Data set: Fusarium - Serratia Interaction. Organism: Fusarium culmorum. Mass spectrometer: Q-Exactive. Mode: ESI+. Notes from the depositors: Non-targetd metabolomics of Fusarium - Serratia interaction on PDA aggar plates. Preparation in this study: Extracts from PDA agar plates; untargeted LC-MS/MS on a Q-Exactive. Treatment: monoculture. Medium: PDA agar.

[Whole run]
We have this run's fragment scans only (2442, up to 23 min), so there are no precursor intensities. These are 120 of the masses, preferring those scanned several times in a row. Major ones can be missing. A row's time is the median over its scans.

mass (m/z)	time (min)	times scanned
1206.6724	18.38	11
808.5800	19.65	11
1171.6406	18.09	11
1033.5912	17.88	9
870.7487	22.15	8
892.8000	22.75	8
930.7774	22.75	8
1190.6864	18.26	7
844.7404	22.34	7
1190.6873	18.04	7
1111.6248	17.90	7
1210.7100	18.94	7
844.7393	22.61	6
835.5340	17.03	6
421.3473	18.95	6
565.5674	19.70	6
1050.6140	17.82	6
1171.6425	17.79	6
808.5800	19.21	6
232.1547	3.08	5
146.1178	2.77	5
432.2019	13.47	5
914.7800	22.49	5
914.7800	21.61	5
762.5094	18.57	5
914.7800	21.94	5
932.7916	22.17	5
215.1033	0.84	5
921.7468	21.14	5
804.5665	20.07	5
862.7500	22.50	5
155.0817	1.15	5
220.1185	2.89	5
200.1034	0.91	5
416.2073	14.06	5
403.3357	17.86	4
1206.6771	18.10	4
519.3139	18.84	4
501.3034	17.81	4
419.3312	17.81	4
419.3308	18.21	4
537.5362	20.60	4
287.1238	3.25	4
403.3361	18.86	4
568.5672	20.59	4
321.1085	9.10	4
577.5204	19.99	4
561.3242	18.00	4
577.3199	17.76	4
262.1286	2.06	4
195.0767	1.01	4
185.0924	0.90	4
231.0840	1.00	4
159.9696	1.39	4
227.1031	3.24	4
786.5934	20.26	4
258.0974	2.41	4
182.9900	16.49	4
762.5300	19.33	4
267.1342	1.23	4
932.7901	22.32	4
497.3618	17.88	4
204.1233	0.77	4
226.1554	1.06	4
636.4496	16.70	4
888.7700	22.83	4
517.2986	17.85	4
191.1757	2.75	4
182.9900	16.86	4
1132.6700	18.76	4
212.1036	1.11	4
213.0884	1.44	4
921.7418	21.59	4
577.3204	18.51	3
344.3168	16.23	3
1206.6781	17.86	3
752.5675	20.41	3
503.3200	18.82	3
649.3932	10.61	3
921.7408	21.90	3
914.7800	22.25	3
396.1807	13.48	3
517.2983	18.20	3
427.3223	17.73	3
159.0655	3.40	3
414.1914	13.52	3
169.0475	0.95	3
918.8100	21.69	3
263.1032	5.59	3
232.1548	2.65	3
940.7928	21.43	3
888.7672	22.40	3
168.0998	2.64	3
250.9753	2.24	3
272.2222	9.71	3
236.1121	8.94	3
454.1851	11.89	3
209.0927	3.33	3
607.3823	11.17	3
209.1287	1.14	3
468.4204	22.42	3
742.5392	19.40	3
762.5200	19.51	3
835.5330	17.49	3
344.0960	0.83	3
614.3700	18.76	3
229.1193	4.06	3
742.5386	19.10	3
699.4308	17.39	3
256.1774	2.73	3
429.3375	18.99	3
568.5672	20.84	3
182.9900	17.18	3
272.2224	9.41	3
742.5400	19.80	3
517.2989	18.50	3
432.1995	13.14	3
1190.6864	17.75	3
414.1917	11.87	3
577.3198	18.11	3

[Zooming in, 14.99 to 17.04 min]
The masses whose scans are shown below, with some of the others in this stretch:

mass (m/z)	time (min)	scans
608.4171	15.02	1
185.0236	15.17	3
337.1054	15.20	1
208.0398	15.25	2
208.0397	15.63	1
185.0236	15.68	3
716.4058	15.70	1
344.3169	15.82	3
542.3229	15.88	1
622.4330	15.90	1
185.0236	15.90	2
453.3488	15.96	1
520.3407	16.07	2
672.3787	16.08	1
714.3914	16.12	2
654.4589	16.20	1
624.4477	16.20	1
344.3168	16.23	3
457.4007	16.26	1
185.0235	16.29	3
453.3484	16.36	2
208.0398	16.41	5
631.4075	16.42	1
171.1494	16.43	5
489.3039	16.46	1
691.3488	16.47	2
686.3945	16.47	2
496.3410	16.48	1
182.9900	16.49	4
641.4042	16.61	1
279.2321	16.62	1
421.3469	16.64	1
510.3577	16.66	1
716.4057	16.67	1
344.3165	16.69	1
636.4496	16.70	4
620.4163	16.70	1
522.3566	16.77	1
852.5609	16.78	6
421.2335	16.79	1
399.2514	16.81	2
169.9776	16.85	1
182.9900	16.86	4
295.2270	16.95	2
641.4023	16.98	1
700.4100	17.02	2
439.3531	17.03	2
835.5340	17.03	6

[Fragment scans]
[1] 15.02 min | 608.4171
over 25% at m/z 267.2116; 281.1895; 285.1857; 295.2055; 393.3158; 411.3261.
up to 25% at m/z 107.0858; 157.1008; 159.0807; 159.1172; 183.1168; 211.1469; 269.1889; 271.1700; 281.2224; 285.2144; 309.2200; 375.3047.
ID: Best ion formula, uncertain: C34H58NO8+. Confidence 0.70.
Peak assignments: 107.0858: C8H11+ | 157.1008: C12H13+ | 159.0807: C11H11O+ | 159.1172: C12H15+ | 183.1168: C14H15+ | 267.2116: C20H27+ | 269.1889: C19H25O+ | 271.1700: C18H23O2+ | 281.1895: C20H25O+ | 285.1857: C19H25O2+ | 295.2055: C21H27O+ | 309.2200: C22H29O+ | 411.3261: C28H43O2+ (C6H15NO6 lost)

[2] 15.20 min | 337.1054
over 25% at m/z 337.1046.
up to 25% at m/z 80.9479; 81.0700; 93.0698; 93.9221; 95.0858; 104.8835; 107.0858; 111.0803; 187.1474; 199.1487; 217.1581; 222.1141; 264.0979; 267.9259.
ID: Best ion formula, uncertain: C18H18NaO5+.

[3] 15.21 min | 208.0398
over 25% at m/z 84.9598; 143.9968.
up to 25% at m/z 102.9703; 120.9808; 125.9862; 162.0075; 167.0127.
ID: Reads as calcium adduct ion (CaC7H10N3O2+). Confidence 0.80.

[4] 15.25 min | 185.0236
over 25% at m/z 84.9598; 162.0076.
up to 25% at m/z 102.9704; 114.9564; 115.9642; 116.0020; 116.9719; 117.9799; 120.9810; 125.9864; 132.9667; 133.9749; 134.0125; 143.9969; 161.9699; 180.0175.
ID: Reads as calcium adduct ion (CaC5H9N2O3+). Confidence 0.93.

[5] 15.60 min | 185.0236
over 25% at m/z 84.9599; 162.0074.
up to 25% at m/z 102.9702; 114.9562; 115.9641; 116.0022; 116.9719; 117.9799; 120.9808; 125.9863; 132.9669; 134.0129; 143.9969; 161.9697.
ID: Reads as calcium adduct ion (CaC5H9N2O3+). Confidence 0.93.

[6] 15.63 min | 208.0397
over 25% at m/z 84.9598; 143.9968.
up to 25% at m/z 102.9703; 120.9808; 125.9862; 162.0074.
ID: Reads as calcium adduct ion (CaC7H10N3O2+). Confidence 0.80.

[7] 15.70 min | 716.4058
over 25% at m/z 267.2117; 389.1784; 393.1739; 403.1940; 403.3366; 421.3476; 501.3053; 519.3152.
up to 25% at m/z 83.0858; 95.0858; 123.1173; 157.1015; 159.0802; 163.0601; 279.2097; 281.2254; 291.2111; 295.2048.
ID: By mass alone: 157.1015 C12H13+, 123.1173 C9H15+, 95.0858 C7H11+, 83.0858 C6H11+.

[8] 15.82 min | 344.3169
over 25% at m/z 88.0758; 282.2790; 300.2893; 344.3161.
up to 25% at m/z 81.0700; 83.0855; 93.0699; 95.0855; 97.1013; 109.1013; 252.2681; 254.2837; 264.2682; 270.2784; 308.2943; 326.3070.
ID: Composition C20H42NO3+; not identified further. Confidence 0.99.
Peak assignments: 81.0700: C6H9+ | 83.0855: C6H11+ | 88.0758: C4H10NO+ | 95.0855: C7H11+ | 252.2681: C17H34N+ (C3H8O3 lost) | 254.2837: C17H36N+ (C3H6O3 lost) | 264.2682: C18H34N+ | 270.2784: C17H36NO+ (C3H6O2 lost) | 282.2790: C18H36NO+ (C2H6O2 lost) | 300.2893: C18H38NO2+ (C2H4O lost) | 326.3070: C20H40NO2+ (H2O lost) | 344.3161: C20H42NO3+ (precursor)

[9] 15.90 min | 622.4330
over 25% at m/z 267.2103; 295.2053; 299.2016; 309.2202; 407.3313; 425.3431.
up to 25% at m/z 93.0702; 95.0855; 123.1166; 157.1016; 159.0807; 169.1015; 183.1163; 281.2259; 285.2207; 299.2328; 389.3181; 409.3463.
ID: Best ion formula, uncertain: C35H60NO8+. Confidence 0.53.
Peak assignments: 93.0702: C7H9+ | 95.0855: C7H11+ | 123.1166: C9H15+ | 157.1016: C12H13+ | 159.0807: C11H11O+ | 169.1015: C13H13+ | 183.1163: C14H15+ | 267.2103: C20H27+ | 281.2259: C21H29+ | 285.2207: C20H29O+ | 295.2053: C21H27O+ | 299.2016: C20H27O2+ | 309.2202: C22H29O+ | 409.3463: C29H45O+ | 425.3431: C29H45O2+ (C6H15NO6 lost)

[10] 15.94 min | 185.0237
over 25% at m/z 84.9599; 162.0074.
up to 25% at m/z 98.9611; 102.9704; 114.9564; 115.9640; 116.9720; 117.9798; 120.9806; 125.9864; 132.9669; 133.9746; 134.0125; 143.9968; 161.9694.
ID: Likely inorganic or metal-containing ion. Confidence 0.80.

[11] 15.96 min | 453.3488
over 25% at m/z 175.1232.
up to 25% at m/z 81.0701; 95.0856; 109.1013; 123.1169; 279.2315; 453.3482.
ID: Best ion formula, uncertain: C29H45N2O2+. Confidence 0.82.
Peak assignments: 81.0701: C6H9+ | 95.0856: C7H11+ | 175.1232: C11H15N2+ | 279.2315: C18H31O2+ (C11H14N2 lost) | 453.3482: C29H45N2O2+ (precursor)

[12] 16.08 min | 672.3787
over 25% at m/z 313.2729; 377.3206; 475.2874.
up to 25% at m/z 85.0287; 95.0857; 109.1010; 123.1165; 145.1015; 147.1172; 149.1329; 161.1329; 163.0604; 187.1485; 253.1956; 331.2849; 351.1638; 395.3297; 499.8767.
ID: Best ion formula, uncertain: C34H58NO10S+. Confidence 0.66.
Peak assignments: 95.0857: C7H11+ | 123.1165: C9H15+ | 149.1329: C11H17+ | 161.1329: C12H17+ | 163.0604: C6H11O5+ | 187.1485: C14H19+ | 253.1956: C19H25+ | 313.2729: C19H37O3+ | 331.2849: C19H39O4+ | 377.3206: C28H41+ | 395.3297: C28H43O+ | 475.2874: C28H43O4S+ (C6H15NO6 lost)

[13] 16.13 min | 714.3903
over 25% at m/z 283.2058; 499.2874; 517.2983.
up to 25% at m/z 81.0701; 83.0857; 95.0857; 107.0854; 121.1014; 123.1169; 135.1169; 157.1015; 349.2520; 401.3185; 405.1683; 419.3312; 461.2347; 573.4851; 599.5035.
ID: By mass alone: 157.1015 C12H13+, 135.1169 C10H15+, 123.1169 C9H15+, 121.1014 C9H13+, 107.0854 C8H11+, 95.0857 C7H11+, 83.0857 C6H11+, 81.0701 C6H9+.

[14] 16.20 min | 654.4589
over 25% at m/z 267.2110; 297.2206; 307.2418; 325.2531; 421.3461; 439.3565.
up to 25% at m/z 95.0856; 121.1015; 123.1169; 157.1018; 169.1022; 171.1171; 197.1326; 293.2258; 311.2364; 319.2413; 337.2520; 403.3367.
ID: By mass alone: 171.1171 C13H15+, 169.1022 C13H13+, 157.1018 C12H13+, 123.1169 C9H15+, 121.1015 C9H13+, 95.0856 C7H11+.

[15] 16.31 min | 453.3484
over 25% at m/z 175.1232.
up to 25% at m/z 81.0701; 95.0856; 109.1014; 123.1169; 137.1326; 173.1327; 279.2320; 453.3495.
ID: Best ion formula, uncertain: C29H45N2O2+. Confidence 0.82.
Peak assignments: 81.0701: C6H9+ | 95.0856: C7H11+ | 109.1014: C8H13+ | 175.1232: C11H15N2+ | 279.2320: C18H31O2+ (C11H14N2 lost) | 453.3495: C29H45N2O2+ (precursor)

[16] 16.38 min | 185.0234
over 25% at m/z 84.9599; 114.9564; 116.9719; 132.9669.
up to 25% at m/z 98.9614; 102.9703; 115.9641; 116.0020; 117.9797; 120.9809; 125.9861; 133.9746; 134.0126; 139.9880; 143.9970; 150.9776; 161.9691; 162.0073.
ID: Likely inorganic or metal-containing ion. Confidence 0.80.

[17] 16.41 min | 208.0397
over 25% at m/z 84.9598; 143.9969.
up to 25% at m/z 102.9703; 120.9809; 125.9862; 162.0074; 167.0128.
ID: Reads as calcium adduct ion (CaC7H10N3O2+). Confidence 0.80.

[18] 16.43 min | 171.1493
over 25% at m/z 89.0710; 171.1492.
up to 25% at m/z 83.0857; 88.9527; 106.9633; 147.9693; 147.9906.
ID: C9H19N2O+; most likely C9H18N2O as [M+H]+. No structure assigned. A better scan would help confirm this. Confidence 0.88.
Ranked candidates for C9H18N2O [M+H]+: 0.13 2-amino-N-cyclohexylpropanamide, CC(N)C(=O)NC1CCCCC1 | 0.06 1-Cyclohexyl-3-ethylurea, CCNC(=O)NC1CCCCC1 | 0.81 something else
Peak assignments: 83.0857: C6H11+ (C3H8N2O lost) | 89.0710: C3H9N2O+ (C6H10 lost) | 171.1492: C9H19N2O+ (precursor)

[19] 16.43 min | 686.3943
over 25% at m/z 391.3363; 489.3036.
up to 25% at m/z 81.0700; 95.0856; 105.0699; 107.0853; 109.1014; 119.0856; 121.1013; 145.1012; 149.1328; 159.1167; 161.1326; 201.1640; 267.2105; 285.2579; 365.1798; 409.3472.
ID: C35H60NO10S+; most likely C35H56O10S as [M+NH4]+. No structure assigned. Confidence 0.73.
Peak assignments: 81.0700: C6H9+ | 95.0856: C7H11+ | 105.0699: C8H9+ | 107.0853: C8H11+ | 109.1014: C8H13+ | 119.0856: C9H11+ | 121.1013: C9H13+ | 145.1012: C11H13+ | 149.1328: C11H17+ | 159.1167: C12H15+ | 161.1326: C12H17+ | 201.1640: C15H21+ | 267.2105: C20H27+ | 285.2579: C21H33+ | 391.3363: C29H43+ | 409.3472: C29H45O+ | 489.3036: C29H45O4S+ (C6H15NO6 lost)

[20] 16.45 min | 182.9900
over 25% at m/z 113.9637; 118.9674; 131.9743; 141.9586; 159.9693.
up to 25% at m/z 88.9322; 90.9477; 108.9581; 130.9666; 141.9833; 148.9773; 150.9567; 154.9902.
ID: Likely inorganic or metal-containing ion. Confidence 0.80.

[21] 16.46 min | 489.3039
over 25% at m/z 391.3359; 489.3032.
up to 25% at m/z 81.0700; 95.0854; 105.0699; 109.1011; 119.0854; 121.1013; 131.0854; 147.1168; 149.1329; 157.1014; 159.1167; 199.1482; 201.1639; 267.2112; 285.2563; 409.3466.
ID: Precursor loses SO3 to 409.3466. By mass alone: 159.1167 C12H15+, 157.1014 C12H13+, 149.1329 C11H17+, 147.1168 C11H15+, 131.0854 C10H11+, 121.1013 C9H13+, 119.0854 C9H11+, 109.1011 C8H13+, 105.0699 C8H9+, 95.0854 C7H11+, 81.0700 C6H9+. Formula candidates: C29H45O4S+ 0.42.

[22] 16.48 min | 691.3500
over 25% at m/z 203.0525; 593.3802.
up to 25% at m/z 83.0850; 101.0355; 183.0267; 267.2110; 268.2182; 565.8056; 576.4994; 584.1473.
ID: Comes out with scan 19, and together they fit one molecule, C35H56O10S, as [M+NH4]+ there and [M+Na]+ here. That would make the ion C35H56NaO10S+.
Peak assignments: 593.3802: C35H54NaO6+ (H2O4S lost)

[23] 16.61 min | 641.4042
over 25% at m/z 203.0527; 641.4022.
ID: Best ion formula, uncertain: C36H58NaO8+. Confidence 0.59.
Ranked candidates for C36H58O8 [M+Na]+: 0.26 CC(C)=CCCC(C)(OC1OC(CO)C(O)C(O)C1O)C1CCC2(C)C1C(=O)CC1C3(C)CCC(=O)C(C)(C)C3CCC12C | 0.74 something else
Peak assignments: 203.0527: C6H12NaO6+ | 641.4022: C36H58NaO8+ (precursor)

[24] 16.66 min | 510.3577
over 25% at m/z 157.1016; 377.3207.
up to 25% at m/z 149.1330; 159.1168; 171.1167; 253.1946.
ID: Best ion formula, uncertain: C32H48NO4+. Confidence 0.88.
Peak assignments: 157.1016: C12H13+ | 159.1168: C12H15+ | 171.1167: C13H15+ | 377.3207: C28H41+ (C4H7NO4 lost)

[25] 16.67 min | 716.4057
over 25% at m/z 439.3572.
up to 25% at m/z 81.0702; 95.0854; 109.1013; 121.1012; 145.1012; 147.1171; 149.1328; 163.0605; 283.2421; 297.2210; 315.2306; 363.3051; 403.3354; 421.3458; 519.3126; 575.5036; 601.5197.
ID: C36H62NO11S+; most likely C36H58O11S as [M+NH4]+. No structure assigned. Confidence 0.71.
Peak assignments: 81.0702: C6H9+ | 95.0854: C7H11+ | 109.1013: C8H13+ | 145.1012: C11H13+ | 147.1171: C11H15+ | 149.1328: C11H17+ | 283.2421: C21H31+ | 297.2210: C21H29O+ | 363.3051: C27H39+ | 421.3458: C30H45O+ | 439.3572: C30H47O2+

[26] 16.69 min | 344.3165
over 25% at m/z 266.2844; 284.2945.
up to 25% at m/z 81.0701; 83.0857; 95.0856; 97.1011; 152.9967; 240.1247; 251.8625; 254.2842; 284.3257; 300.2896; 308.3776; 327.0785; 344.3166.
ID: A weak lead: Cer 20:0;O2, C20H41NO3, [M+H]+. Confidence 0.59.
Peak assignments: 81.0701: C6H9+ | 83.0857: C6H11+ | 95.0856: C7H11+ | 97.1011: C7H13+ | 254.2842: C17H36N+ (C3H6O3 lost) | 266.2844: C18H36N+ (C2H6O3 lost) | 284.2945: C18H38NO+ (C2H4O2 lost) | 344.3166: C20H42NO3+ (precursor)

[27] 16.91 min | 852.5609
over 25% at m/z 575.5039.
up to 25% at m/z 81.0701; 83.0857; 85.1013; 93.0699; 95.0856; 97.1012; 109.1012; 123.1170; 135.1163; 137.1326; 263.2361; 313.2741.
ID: Lipid: PI 34:2 (C43H79O13P, [M+NH4]+).
Peak assignments: 81.0701: C6H9+ | 83.0857: C6H11+ | 93.0699: C7H9+ | 95.0856: C7H11+ | 109.1012: C8H13+ | 123.1170: C9H15+ | 575.5039: C37H67O4+

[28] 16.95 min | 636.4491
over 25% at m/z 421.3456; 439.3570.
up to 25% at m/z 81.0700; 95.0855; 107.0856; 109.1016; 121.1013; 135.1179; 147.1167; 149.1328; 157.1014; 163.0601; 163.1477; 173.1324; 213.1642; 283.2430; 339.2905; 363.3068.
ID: C36H62NO8+; most likely C36H58O8 as [M+NH4]+. No structure assigned. Confidence 0.95. Likely class: Prenol lipids.
Ranked candidates for C36H58O8 [M+NH4]+: 0.12 Clavaric acid, CC(CCC(O)C(C)(C)O)C1CCC2(C)C3=C(CCC12C)C1(C)CC(OC(=O)CC(C)(O)CC(=O)O)C(=O)C(C)(C)C1CC3 | 0.88 something else
Peak assignments: 81.0700: C6H9+ | 95.0855: C7H11+ | 107.0856: C8H11+ | 121.1013: C9H13+ | 157.1014: C12H13+ | 163.0601: C6H11O5+ | 163.1477: C12H19+ | 173.1324: C13H17+ | 283.2430: C21H31+ | 339.2905: C21H39O3+ | 439.3570: C30H47O2+ (C6H15NO6 lost)

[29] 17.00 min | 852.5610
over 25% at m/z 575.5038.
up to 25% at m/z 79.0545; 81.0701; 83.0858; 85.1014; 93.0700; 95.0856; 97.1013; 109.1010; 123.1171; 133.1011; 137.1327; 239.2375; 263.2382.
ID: PI 34:2, C43H79O13P, [M+NH4]+; phosphatidylinositol by its class-specific fragments.
Peak assignments: 81.0701: C6H9+ | 83.0858: C6H11+ | 85.1014: C6H13+ | 95.0856: C7H11+ | 109.1010: C8H13+ | 123.1171: C9H15+ | 575.5038: C37H67O4+

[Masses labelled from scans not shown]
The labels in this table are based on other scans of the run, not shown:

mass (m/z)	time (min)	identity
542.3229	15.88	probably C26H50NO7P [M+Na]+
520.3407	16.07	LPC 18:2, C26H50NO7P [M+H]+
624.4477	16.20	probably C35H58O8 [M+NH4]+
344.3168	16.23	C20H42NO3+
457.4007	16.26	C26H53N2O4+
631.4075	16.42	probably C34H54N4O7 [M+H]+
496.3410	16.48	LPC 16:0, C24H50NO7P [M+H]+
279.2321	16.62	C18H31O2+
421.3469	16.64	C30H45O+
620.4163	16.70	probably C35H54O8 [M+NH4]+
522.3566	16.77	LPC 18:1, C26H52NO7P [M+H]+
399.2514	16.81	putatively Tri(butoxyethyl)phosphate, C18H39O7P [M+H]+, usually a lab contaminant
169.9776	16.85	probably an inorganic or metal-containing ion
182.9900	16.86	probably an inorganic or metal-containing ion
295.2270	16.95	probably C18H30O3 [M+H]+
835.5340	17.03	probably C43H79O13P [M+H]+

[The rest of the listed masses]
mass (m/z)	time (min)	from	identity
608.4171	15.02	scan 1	tentatively C34H58NO8+
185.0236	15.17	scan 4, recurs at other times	probably a calcium adduct ion (perhaps background, or a peak's tail)
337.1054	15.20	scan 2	tentatively C18H18NaO5+
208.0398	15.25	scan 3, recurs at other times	probably a calcium adduct ion (perhaps background, or a peak's tail)
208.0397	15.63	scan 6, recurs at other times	probably a calcium adduct ion (perhaps background, or a peak's tail)
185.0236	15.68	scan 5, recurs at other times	probably a calcium adduct ion (perhaps background, or a peak's tail)
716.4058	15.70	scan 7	unknown
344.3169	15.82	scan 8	C20H42NO3+
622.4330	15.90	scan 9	tentatively C35H60NO8+
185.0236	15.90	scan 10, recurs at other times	probably an inorganic or metal-containing ion (perhaps background, or a peak's tail)
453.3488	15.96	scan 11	tentatively C29H45N2O2+
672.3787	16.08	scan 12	tentatively C34H58NO10S+
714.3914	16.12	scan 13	unknown
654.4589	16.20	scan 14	unknown
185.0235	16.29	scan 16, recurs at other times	probably an inorganic or metal-containing ion (perhaps background, or a peak's tail)
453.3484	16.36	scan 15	tentatively C29H45N2O2+
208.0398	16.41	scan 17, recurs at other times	probably a calcium adduct ion (perhaps background, or a peak's tail)
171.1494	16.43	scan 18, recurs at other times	probably C9H18N2O [M+H]+ (perhaps background, or a peak's tail)
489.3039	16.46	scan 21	unknown
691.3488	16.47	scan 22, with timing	probably [M+Na]+ of the molecule that gives 686.3945 (C35H56O10S)
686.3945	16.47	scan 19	probably C35H56O10S [M+NH4]+
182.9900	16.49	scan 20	probably an inorganic or metal-containing ion
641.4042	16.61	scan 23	tentatively C36H58NaO8+
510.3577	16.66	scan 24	tentatively C32H48NO4+
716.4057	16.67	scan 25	probably C36H58O11S [M+NH4]+
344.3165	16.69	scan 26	tentatively Cer 20:0;O2, C20H41NO3 [M+H]+
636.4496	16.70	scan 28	probably C36H58O8 [M+NH4]+
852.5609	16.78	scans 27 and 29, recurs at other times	PI 34:2, C43H79O13P [M+NH4]+ (perhaps background, or a peak's tail)
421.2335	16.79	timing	probably [M+Na]+ of the molecule that gives 399.2514 (putatively Tri(butoxyethyl)phosphate), usually a lab contaminant
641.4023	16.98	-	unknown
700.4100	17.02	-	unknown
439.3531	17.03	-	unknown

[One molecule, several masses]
- At 16.47 min, 2 masses probably come from one molecule, C35H56O10S: 686.3945 [M+NH4]+ and 691.3488 [M+Na]+.
- At 16.81 min, 2 masses probably come from one molecule, putatively Tri(butoxyethyl)phosphate (C18H39O7P), usually a lab contaminant: 399.2514 [M+H]+ and 421.2335 [M+Na]+.